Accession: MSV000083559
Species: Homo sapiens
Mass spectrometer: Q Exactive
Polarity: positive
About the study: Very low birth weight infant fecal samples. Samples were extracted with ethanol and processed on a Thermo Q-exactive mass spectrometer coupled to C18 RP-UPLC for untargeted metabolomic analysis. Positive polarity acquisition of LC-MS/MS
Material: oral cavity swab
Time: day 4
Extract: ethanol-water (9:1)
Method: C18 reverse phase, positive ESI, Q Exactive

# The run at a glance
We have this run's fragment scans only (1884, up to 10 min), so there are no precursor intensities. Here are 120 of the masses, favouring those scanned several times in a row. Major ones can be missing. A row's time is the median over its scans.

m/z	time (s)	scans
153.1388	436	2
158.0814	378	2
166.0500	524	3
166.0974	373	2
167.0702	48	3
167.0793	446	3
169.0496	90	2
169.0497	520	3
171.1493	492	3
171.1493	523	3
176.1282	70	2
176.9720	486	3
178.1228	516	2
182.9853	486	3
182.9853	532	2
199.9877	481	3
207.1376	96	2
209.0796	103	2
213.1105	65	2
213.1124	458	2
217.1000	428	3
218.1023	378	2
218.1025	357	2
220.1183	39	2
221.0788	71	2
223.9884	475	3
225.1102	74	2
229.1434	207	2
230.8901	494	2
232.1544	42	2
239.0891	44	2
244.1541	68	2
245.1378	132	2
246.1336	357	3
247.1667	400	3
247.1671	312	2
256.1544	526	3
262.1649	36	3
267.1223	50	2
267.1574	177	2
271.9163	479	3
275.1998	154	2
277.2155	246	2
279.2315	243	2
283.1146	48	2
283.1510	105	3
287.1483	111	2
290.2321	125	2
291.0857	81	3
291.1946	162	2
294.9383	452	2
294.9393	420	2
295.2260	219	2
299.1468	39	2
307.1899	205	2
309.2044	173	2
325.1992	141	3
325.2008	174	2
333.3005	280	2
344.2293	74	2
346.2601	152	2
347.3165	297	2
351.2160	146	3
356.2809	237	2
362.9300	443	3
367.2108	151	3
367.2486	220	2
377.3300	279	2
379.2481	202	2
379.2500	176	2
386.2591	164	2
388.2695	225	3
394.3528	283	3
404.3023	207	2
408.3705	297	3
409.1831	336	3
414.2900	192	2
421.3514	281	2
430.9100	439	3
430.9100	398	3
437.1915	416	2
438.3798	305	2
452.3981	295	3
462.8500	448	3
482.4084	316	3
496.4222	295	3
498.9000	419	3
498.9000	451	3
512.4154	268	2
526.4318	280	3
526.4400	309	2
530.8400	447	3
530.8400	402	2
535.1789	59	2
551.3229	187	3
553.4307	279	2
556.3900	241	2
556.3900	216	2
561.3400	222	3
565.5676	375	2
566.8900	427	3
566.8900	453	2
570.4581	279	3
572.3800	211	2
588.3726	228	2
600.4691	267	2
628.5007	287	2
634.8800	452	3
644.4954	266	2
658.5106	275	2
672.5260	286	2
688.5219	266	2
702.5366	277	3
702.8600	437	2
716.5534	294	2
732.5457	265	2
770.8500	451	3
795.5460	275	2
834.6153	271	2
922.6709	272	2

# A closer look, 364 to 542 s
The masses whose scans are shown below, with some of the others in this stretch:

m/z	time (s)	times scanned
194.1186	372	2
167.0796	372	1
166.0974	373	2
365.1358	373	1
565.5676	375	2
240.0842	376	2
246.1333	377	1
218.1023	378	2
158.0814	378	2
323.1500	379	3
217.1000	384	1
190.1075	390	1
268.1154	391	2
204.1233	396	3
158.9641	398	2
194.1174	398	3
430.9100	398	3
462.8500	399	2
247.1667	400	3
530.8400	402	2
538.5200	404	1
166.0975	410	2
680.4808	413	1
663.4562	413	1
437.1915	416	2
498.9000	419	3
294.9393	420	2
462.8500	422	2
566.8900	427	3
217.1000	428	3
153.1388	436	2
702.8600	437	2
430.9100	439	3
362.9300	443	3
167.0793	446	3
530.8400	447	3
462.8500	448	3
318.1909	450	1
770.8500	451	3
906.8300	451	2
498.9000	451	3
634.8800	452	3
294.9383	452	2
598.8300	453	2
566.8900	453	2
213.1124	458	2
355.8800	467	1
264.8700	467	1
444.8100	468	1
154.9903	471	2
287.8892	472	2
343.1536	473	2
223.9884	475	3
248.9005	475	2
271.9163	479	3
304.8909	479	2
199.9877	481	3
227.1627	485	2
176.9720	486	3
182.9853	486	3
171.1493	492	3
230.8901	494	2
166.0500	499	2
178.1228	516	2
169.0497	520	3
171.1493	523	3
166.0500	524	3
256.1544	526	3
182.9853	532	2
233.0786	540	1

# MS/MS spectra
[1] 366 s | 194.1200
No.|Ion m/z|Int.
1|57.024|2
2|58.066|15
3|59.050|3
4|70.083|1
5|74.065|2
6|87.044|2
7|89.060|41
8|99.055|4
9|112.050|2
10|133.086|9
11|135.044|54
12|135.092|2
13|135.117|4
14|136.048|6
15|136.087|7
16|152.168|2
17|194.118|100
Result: Likely formula C11H15NO2 ([M+H]+, ion C11H16NO2+).
Ranked candidates for C11H15NO2 [M+H]+:
Butyl 4-aminobenzoate, CCCCOC(=O)c1ccc(N)cc1 (0.20)
pentyl pyridine-4-carboxylate, CCCCCOC(=O)c1ccncc1 (0.04)
other (0.76)
Peaks:
58.066 C3H8N+
59.050 C3H7O+
135.044 C8H7O2+
135.117 C10H15+
194.118 C11H16NO2+ (precursor)

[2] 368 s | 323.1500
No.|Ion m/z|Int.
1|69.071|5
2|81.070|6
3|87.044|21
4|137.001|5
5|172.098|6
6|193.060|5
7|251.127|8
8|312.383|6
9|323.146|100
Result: Fragments with one fitting formula: 87.044 C4H7O2+, 81.070 C6H9+, 69.071 C5H9+.

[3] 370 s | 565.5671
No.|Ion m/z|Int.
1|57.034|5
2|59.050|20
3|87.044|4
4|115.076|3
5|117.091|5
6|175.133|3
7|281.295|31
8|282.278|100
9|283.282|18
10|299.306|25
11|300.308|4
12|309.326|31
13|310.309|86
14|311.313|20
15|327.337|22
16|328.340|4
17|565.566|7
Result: [M+H]+ of C36H72N2O2; probably N-[2-(hexadecanoylamino)ethyl]octadecanamide, CCCCCCCCCCCCCCCCCC(=O)NCCNC(=O)CCCCCCCCCCCCCCC or a near isomer. Class: Fatty Acyls.
Peaks:
57.034 C3H5O+
59.050 C3H7O+
87.044 C4H7O2+
117.091 C6H13O2+
281.295 C18H37N2+
282.278 C18H36NO+
299.306 C18H39N2O+
309.326 C20H41N2+
310.309 C20H40NO+
327.337 C20H43N2O+
565.566 C36H73N2O2+ (precursor)

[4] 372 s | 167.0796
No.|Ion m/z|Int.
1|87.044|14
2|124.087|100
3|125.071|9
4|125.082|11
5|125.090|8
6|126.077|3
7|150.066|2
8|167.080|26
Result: Fragments with one fitting formula: 125.082 C5H9N4+, 125.071 C6H9N2O+, 87.044 C4H7O2+.

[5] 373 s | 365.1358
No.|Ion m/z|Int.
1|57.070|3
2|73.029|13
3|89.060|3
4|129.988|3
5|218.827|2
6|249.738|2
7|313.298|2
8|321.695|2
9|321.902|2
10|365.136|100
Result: Ion formula probably C20H22NaO5+. A better scan would help confirm this.
Peaks:
57.070 C4H9+
73.029 C3H5O2+
365.136 C20H22NaO5+ (precursor)

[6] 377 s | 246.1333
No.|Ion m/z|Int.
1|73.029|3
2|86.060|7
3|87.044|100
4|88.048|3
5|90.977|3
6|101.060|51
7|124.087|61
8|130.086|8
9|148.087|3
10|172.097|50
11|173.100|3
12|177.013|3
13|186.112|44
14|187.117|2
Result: Likely formula C11H19NO5 ([M+H]+, ion C11H20NO5+). Class: Carboxylic acids and derivatives.
Ranked candidates for C11H19NO5 [M+H]+:
CCC(=O)OCCN(CCOC(C)=O)C(C)=O (in silico) (0.14)
CCC(=O)N(CCOC(C)=O)CCOC(C)=O (in silico) (0.05)
other (0.81)
Peaks:
86.060 C4H8NO+
87.044 C4H7O2+
101.060 C5H9O2+
130.086 C6H12NO2+
172.097 C8H14NO3+
186.112 C9H16NO3+

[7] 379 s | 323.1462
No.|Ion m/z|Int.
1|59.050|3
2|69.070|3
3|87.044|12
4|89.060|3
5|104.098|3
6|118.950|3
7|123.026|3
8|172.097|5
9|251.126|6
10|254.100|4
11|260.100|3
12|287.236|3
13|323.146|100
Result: Ion formula probably C15H24NaO6+. A better scan would help confirm this.
Peaks:
59.050 C3H7O+
69.070 C5H9+
87.044 C4H7O2+
89.060 C4H9O2+
251.126 C12H20NaO4+
323.146 C15H24NaO6+ (precursor)

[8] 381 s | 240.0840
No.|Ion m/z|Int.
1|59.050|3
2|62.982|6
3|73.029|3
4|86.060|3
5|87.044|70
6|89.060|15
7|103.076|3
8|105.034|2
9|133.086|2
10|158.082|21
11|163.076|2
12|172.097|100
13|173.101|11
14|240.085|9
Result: Likely formula C9H15NO5 ([M+Na]+, ion C9H15NNaO5+). Another ion of the same compound would help confirm this.
Peaks:
87.044 C4H7O2+
89.060 C4H9O2+
158.082 C7H12NO3+
172.097 C8H14NO3+
240.085 C9H15NNaO5+ (precursor)

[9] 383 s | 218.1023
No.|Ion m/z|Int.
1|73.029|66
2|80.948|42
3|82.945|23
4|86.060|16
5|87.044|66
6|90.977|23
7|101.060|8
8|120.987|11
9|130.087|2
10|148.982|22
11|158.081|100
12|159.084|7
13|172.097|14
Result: Likely formula C9H15NO5 ([M+H]+, ion C9H16NO5+).
Ranked candidates for C9H15NO5 [M+H]+:
2-[2-acetyloxyethyl(formyl)amino]ethyl acetate, CC(=O)OCCN(C=O)CCOC(C)=O (0.11)
other (0.89)
Peaks:
73.029 C3H5O2+
86.060 C4H8NO+
87.044 C4H7O2+
101.060 C5H9O2+
158.081 C7H12NO3+
172.097 C8H14NO3+

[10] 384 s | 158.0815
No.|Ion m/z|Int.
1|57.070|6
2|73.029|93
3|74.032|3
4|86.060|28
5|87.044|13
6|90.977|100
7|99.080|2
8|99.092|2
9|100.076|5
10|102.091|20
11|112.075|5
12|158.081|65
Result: Ion formula probably C7H12NO3+.
Peaks:
57.070 C4H9+
73.029 C3H5O2+
86.060 C4H8NO+
87.044 C4H7O2+
100.076 C5H10NO+
102.091 C5H12NO+
112.075 C6H10NO+
158.081 C7H12NO3+ (precursor)

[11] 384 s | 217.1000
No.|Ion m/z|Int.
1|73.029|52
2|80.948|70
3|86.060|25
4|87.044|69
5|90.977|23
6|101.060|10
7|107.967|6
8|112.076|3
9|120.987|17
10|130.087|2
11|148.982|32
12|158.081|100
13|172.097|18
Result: Fragments with one fitting formula: 101.060 C5H9O2+, 87.044 C4H7O2+, 86.060 C4H8NO+, 73.029 C3H5O2+.

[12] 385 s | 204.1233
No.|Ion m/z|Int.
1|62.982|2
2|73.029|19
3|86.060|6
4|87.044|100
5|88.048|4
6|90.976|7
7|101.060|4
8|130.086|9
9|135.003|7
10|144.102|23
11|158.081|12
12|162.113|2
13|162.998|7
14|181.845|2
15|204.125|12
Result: Ion formula probably C9H18NO4+.
Peaks:
73.029 C3H5O2+
86.060 C4H8NO+
87.044 C4H7O2+
101.060 C5H9O2+
130.086 C6H12NO2+
144.102 C7H14NO2+
158.081 C7H12NO3+
204.125 C9H18NO4+ (precursor)

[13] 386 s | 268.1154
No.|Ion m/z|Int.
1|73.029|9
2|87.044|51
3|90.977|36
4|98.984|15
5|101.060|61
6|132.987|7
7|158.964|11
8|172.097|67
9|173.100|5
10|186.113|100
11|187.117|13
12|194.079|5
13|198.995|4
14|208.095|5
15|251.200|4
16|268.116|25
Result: Likely formula C11H19NO5 ([M+Na]+, ion C11H19NNaO5+). Class: Carboxylic acids and derivatives. Another ion of the same compound would help confirm this.
Peaks:
73.029 C3H5O2+
87.044 C4H7O2+
101.060 C5H9O2+
172.097 C8H14NO3+
186.113 C9H16NO3+
194.079 C8H13NNaO3+
208.095 C9H15NNaO3+
268.116 C11H19NNaO5+ (precursor)

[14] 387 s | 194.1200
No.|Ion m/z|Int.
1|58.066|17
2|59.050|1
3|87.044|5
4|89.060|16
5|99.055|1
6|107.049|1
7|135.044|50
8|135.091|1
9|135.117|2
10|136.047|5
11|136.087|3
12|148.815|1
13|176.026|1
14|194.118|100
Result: Likely formula C11H15NO2 ([M+H]+, ion C11H16NO2+).
Ranked candidates for C11H15NO2 [M+H]+:
Butyl 4-aminobenzoate, CCCCOC(=O)c1ccc(N)cc1 (0.20)
pentyl pyridine-4-carboxylate, CCCCCOC(=O)c1ccncc1 (0.04)
other (0.76)
Peaks:
58.066 C3H8N+
87.044 C4H7O2+
135.044 C8H7O2+
194.118 C11H16NO2+ (precursor)

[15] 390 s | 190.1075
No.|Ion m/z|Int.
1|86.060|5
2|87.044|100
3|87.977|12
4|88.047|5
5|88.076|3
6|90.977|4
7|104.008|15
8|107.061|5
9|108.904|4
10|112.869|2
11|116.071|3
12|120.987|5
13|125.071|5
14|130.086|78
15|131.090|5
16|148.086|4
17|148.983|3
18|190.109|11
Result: The ion is C8H16NO4+. Class: Carboxylic acids and derivatives.
Peaks:
86.060 C4H8NO+
87.044 C4H7O2+
130.086 C6H12NO2+
190.109 C8H16NO4+ (precursor)

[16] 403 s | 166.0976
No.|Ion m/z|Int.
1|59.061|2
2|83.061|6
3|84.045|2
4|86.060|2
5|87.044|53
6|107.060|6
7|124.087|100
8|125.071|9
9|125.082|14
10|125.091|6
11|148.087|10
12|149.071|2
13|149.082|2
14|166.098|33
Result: Likely formula C8H11N3O ([M+H]+, ion C8H12N3O+).
Ranked candidates for C8H11N3O [M+H]+:
N-(2,5-dimethylpyrimidin-4-yl)acetamide, CC(=O)Nc1nc(C)ncc1C (in silico) (0.07)
N-(4,6-dimethylpyrimidin-2-yl)acetamide, CC(=O)Nc1nc(C)cc(C)n1 (0.05)
other (0.88)
Peaks:
83.061 C4H7N2+
107.060 C6H7N2+
124.087 C6H10N3+
125.071 C6H9N2O+
148.087 C8H10N3+
166.098 C8H12N3O+ (precursor)

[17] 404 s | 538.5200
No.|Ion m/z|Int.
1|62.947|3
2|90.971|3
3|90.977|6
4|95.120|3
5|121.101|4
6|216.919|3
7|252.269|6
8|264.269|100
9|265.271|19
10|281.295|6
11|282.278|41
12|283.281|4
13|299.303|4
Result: The fragments point to ceramide: Cer 18:1;O2/16:0, C34H67NO3, [M+H]+.
Peaks:
252.269 C17H34N+
264.269 C18H34N+
282.278 C18H36NO+

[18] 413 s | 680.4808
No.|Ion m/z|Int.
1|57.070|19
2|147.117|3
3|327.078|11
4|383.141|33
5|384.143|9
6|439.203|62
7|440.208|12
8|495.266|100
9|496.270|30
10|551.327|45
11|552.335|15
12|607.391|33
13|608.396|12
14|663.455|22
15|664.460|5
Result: [M+NH4]+ of C42H63O4P, probably Tris(2,4-di-tert-butylphenyl)phosphate, CC(C)(C)c1ccc(OP(=O)(Oc2ccc(C(C)(C)C)cc2C(C)(C)C)Oc2ccc(C(C)(C)C)cc2C(C)(C)C)c(C(C)(C)C)c1. Class: Organic phosphoric acids and derivatives.
Ranked candidates for C42H63O4P [M+NH4]+:
Tris(2,4-di-tert-butylphenyl)phosphate, CC(C)(C)c1ccc(OP(=O)(Oc2ccc(C(C)(C)C)cc2C(C)(C)C)Oc2ccc(C(C)(C)C)cc2C(C)(C)C)c(C(C)(C)C)c1 (0.86)
other (0.14)
Peaks:
57.070 C4H9+ from *C(C)(C)C
327.078 C18H16O4P+
383.141 C22H24O4P+
439.203 C26H32O4P+
495.266 C30H40O4P+
551.327 C34H48O4P+
552.335 C34H49O4P+•
607.391 C38H56O4P+
663.455 C42H64O4P+

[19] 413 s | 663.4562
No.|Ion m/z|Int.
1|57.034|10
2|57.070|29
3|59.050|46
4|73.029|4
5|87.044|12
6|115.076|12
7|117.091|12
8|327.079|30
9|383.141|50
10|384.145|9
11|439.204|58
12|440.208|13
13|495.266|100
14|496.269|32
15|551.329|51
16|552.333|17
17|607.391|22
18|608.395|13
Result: Comes out with scan 18, and together they fit one molecule, C42H63O4P, as [M+NH4]+ there and [M+H]+ here. Formula C42H63O4P, ion [M+H]+. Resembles Tris(2,4-di-tert-butylphenyl)phosphate (CC(C)(C)c1ccc(OP(=O)(Oc2ccc(C(C)(C)C)cc2C(C)(C)C)Oc2ccc(C(C)(C)C)cc2C(C)(C)C)c(C(C)(C)C)c1) but not peak for peak; possibly an isomer. Compound class: Organic acids and derivatives / Organic phosphoric acids and derivatives.
Peaks:
383.141 C22H24O4P+
439.204 C26H32O4P+
495.266 C30H40O4P+
551.329 C34H48O4P+
607.391 C38H56O4P+

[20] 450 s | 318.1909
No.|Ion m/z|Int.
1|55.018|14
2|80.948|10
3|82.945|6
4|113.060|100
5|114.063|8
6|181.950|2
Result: Likely formula C15H24O6 ([M+NH4]+, ion C15H28NO6+).
Ranked candidates for C15H24O6 [M+NH4]+:
2-[2-(2-prop-2-enoyloxypropoxy)propoxy]propyl prop-2-enoate, C=CC(=O)OCC(C)OCC(C)OCC(C)OC(=O)C=C (0.40)
C=CC(=O)OCC(C)OCC(C)OC(C)COC(=O)C=C (0.13)
C=CC(=O)OC(C)COCC(C)OCC(C)OC(=O)C=C (0.08)
C=CC(=O)OCC(C)OC(C)COCC(C)OC(=O)C=C (0.03)
3-[3-(3-prop-2-enoyloxypropoxy)propoxy]propyl prop-2-enoate, C=CC(=O)OCCCOCCCOCCCOC(=O)C=C (0.03)
other (0.33)
Peaks:
55.018 C3H3O+
113.060 C6H9O2+

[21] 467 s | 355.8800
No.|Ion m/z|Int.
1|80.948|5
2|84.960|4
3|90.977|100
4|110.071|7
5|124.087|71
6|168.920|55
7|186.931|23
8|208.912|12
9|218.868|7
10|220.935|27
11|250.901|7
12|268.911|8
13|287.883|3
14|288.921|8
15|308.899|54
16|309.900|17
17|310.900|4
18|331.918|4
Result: Likely inorganic or metal-containing ion.

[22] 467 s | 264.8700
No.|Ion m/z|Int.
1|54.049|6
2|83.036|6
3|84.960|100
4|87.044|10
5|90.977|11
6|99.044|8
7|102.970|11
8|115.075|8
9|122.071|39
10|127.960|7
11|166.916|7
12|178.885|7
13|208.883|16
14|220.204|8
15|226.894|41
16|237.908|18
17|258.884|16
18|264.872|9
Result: Likely inorganic or metal-containing ion.

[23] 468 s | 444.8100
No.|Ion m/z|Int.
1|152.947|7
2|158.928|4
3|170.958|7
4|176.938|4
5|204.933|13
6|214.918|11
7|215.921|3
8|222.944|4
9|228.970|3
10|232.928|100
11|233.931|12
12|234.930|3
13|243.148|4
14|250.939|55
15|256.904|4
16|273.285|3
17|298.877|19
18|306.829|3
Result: Likely inorganic or metal-containing ion.

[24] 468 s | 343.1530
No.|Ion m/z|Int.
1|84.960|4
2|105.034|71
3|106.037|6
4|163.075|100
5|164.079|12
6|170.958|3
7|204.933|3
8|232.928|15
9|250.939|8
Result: [M+H]+ of C20H22O5; probably Di(propylene glycol) dibenzoate, CC(COCC(C)OC(=O)c1ccccc1)OC(=O)c1ccccc1 or a near isomer. A better scan would help confirm this.
Ranked candidates for C20H22O5 [M+H]+:
Di(propylene glycol) dibenzoate, CC(COCC(C)OC(=O)c1ccccc1)OC(=O)c1ccccc1 (0.36)
2-(2-benzoyloxypropoxy)propyl benzoate, CC(COC(=O)c1ccccc1)OCC(C)OC(=O)c1ccccc1 (0.21)
3-(3-benzoyloxypropoxy)propyl benzoate, O=C(OCCCOCCCOC(=O)c1ccccc1)c1ccccc1 (0.09)
other (0.34)
Peaks:
105.034 C7H5O+
163.075 C10H11O2+

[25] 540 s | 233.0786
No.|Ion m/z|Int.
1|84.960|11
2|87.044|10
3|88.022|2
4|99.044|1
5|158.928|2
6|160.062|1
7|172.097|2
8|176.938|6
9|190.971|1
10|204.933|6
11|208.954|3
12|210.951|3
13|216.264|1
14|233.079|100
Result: Likely inorganic or metal-containing ion. A better scan would help confirm this.

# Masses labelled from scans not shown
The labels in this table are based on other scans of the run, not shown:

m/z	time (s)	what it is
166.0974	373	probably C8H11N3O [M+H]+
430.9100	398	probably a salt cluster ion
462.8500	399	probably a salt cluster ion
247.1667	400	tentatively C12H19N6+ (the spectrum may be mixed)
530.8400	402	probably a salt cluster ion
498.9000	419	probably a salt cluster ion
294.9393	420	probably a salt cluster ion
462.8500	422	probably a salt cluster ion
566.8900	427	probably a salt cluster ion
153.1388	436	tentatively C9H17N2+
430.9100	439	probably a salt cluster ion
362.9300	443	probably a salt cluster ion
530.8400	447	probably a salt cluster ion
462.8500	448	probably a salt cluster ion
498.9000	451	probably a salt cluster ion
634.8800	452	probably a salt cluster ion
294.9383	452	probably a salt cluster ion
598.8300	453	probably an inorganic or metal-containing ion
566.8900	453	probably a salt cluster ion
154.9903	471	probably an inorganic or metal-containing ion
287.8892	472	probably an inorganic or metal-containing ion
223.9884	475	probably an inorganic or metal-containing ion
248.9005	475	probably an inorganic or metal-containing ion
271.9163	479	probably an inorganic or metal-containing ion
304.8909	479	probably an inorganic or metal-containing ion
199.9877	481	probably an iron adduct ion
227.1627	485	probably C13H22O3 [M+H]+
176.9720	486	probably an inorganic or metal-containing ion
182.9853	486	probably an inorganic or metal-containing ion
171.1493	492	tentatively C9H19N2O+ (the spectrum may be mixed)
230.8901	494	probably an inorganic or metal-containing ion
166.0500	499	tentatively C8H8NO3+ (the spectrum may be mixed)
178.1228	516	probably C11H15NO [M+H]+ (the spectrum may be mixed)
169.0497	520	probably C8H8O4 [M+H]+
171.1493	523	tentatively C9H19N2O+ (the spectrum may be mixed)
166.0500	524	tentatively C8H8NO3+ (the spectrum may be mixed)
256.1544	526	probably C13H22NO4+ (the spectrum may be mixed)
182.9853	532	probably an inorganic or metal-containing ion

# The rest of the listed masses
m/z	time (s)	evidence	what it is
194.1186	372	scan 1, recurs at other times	probably C11H15NO2 [M+H]+ (perhaps background, or a peak's tail)
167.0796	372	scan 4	not assigned
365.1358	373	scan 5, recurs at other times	tentatively C20H22NaO5+ (perhaps background, or a peak's tail)
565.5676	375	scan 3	likely N-[2-(hexadecanoylamino)ethyl]octadecanamide or an isomer, C36H72N2O2 [M+H]+, usually a lab contaminant
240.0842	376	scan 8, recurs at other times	probably C9H15NO5 [M+Na]+ (perhaps background, or a peak's tail)
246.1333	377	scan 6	probably C11H19NO5 [M+H]+
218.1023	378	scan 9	probably C9H15NO5 [M+H]+
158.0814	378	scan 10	tentatively C7H12NO3+
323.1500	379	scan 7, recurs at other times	tentatively C15H24NaO6+ (perhaps background, or a peak's tail)
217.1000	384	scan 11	not assigned
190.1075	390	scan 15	C8H16NO4+
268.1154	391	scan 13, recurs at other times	probably C11H19NO5 [M+Na]+ (perhaps background, or a peak's tail)
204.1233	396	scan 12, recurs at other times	tentatively C9H18NO4+ (perhaps background, or a peak's tail)
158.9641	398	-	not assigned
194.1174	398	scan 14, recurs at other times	probably C11H15NO2 [M+H]+ (perhaps background, or a peak's tail)
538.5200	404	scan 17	Cer 18:1;O2/16:0, C34H67NO3 [M+H]+
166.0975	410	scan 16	probably C8H11N3O [M+H]+
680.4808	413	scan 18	likely Tris(2,4-di-tert-butylphenyl)phosphate, C42H63O4P [M+NH4]+, usually a lab contaminant
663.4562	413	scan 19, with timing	probably [M+H]+ of the molecule that gives 680.4808 (likely Tris(2,4-di-tert-butylphenyl)phosphate), usually a lab contaminant
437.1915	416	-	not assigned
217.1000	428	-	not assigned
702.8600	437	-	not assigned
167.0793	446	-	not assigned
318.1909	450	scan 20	probably C15H24O6 [M+NH4]+
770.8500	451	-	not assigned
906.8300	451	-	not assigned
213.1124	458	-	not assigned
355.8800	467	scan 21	probably an inorganic or metal-containing ion
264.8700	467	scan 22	probably an inorganic or metal-containing ion
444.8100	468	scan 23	probably an inorganic or metal-containing ion
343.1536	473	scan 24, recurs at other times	likely Di(propylene glycol) dibenzoate or an isomer, C20H22O5 [M+H]+, usually a lab contaminant (perhaps background, or a peak's tail)
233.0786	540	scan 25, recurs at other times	probably an inorganic or metal-containing ion (perhaps background, or a peak's tail)

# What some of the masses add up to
- At 413 s, 2 masses probably come from one molecule, likely Tris(2,4-di-tert-butylphenyl)phosphate (C42H63O4P), usually a lab contaminant: 680.4808 [M+NH4]+ and 663.4562 [M+H]+.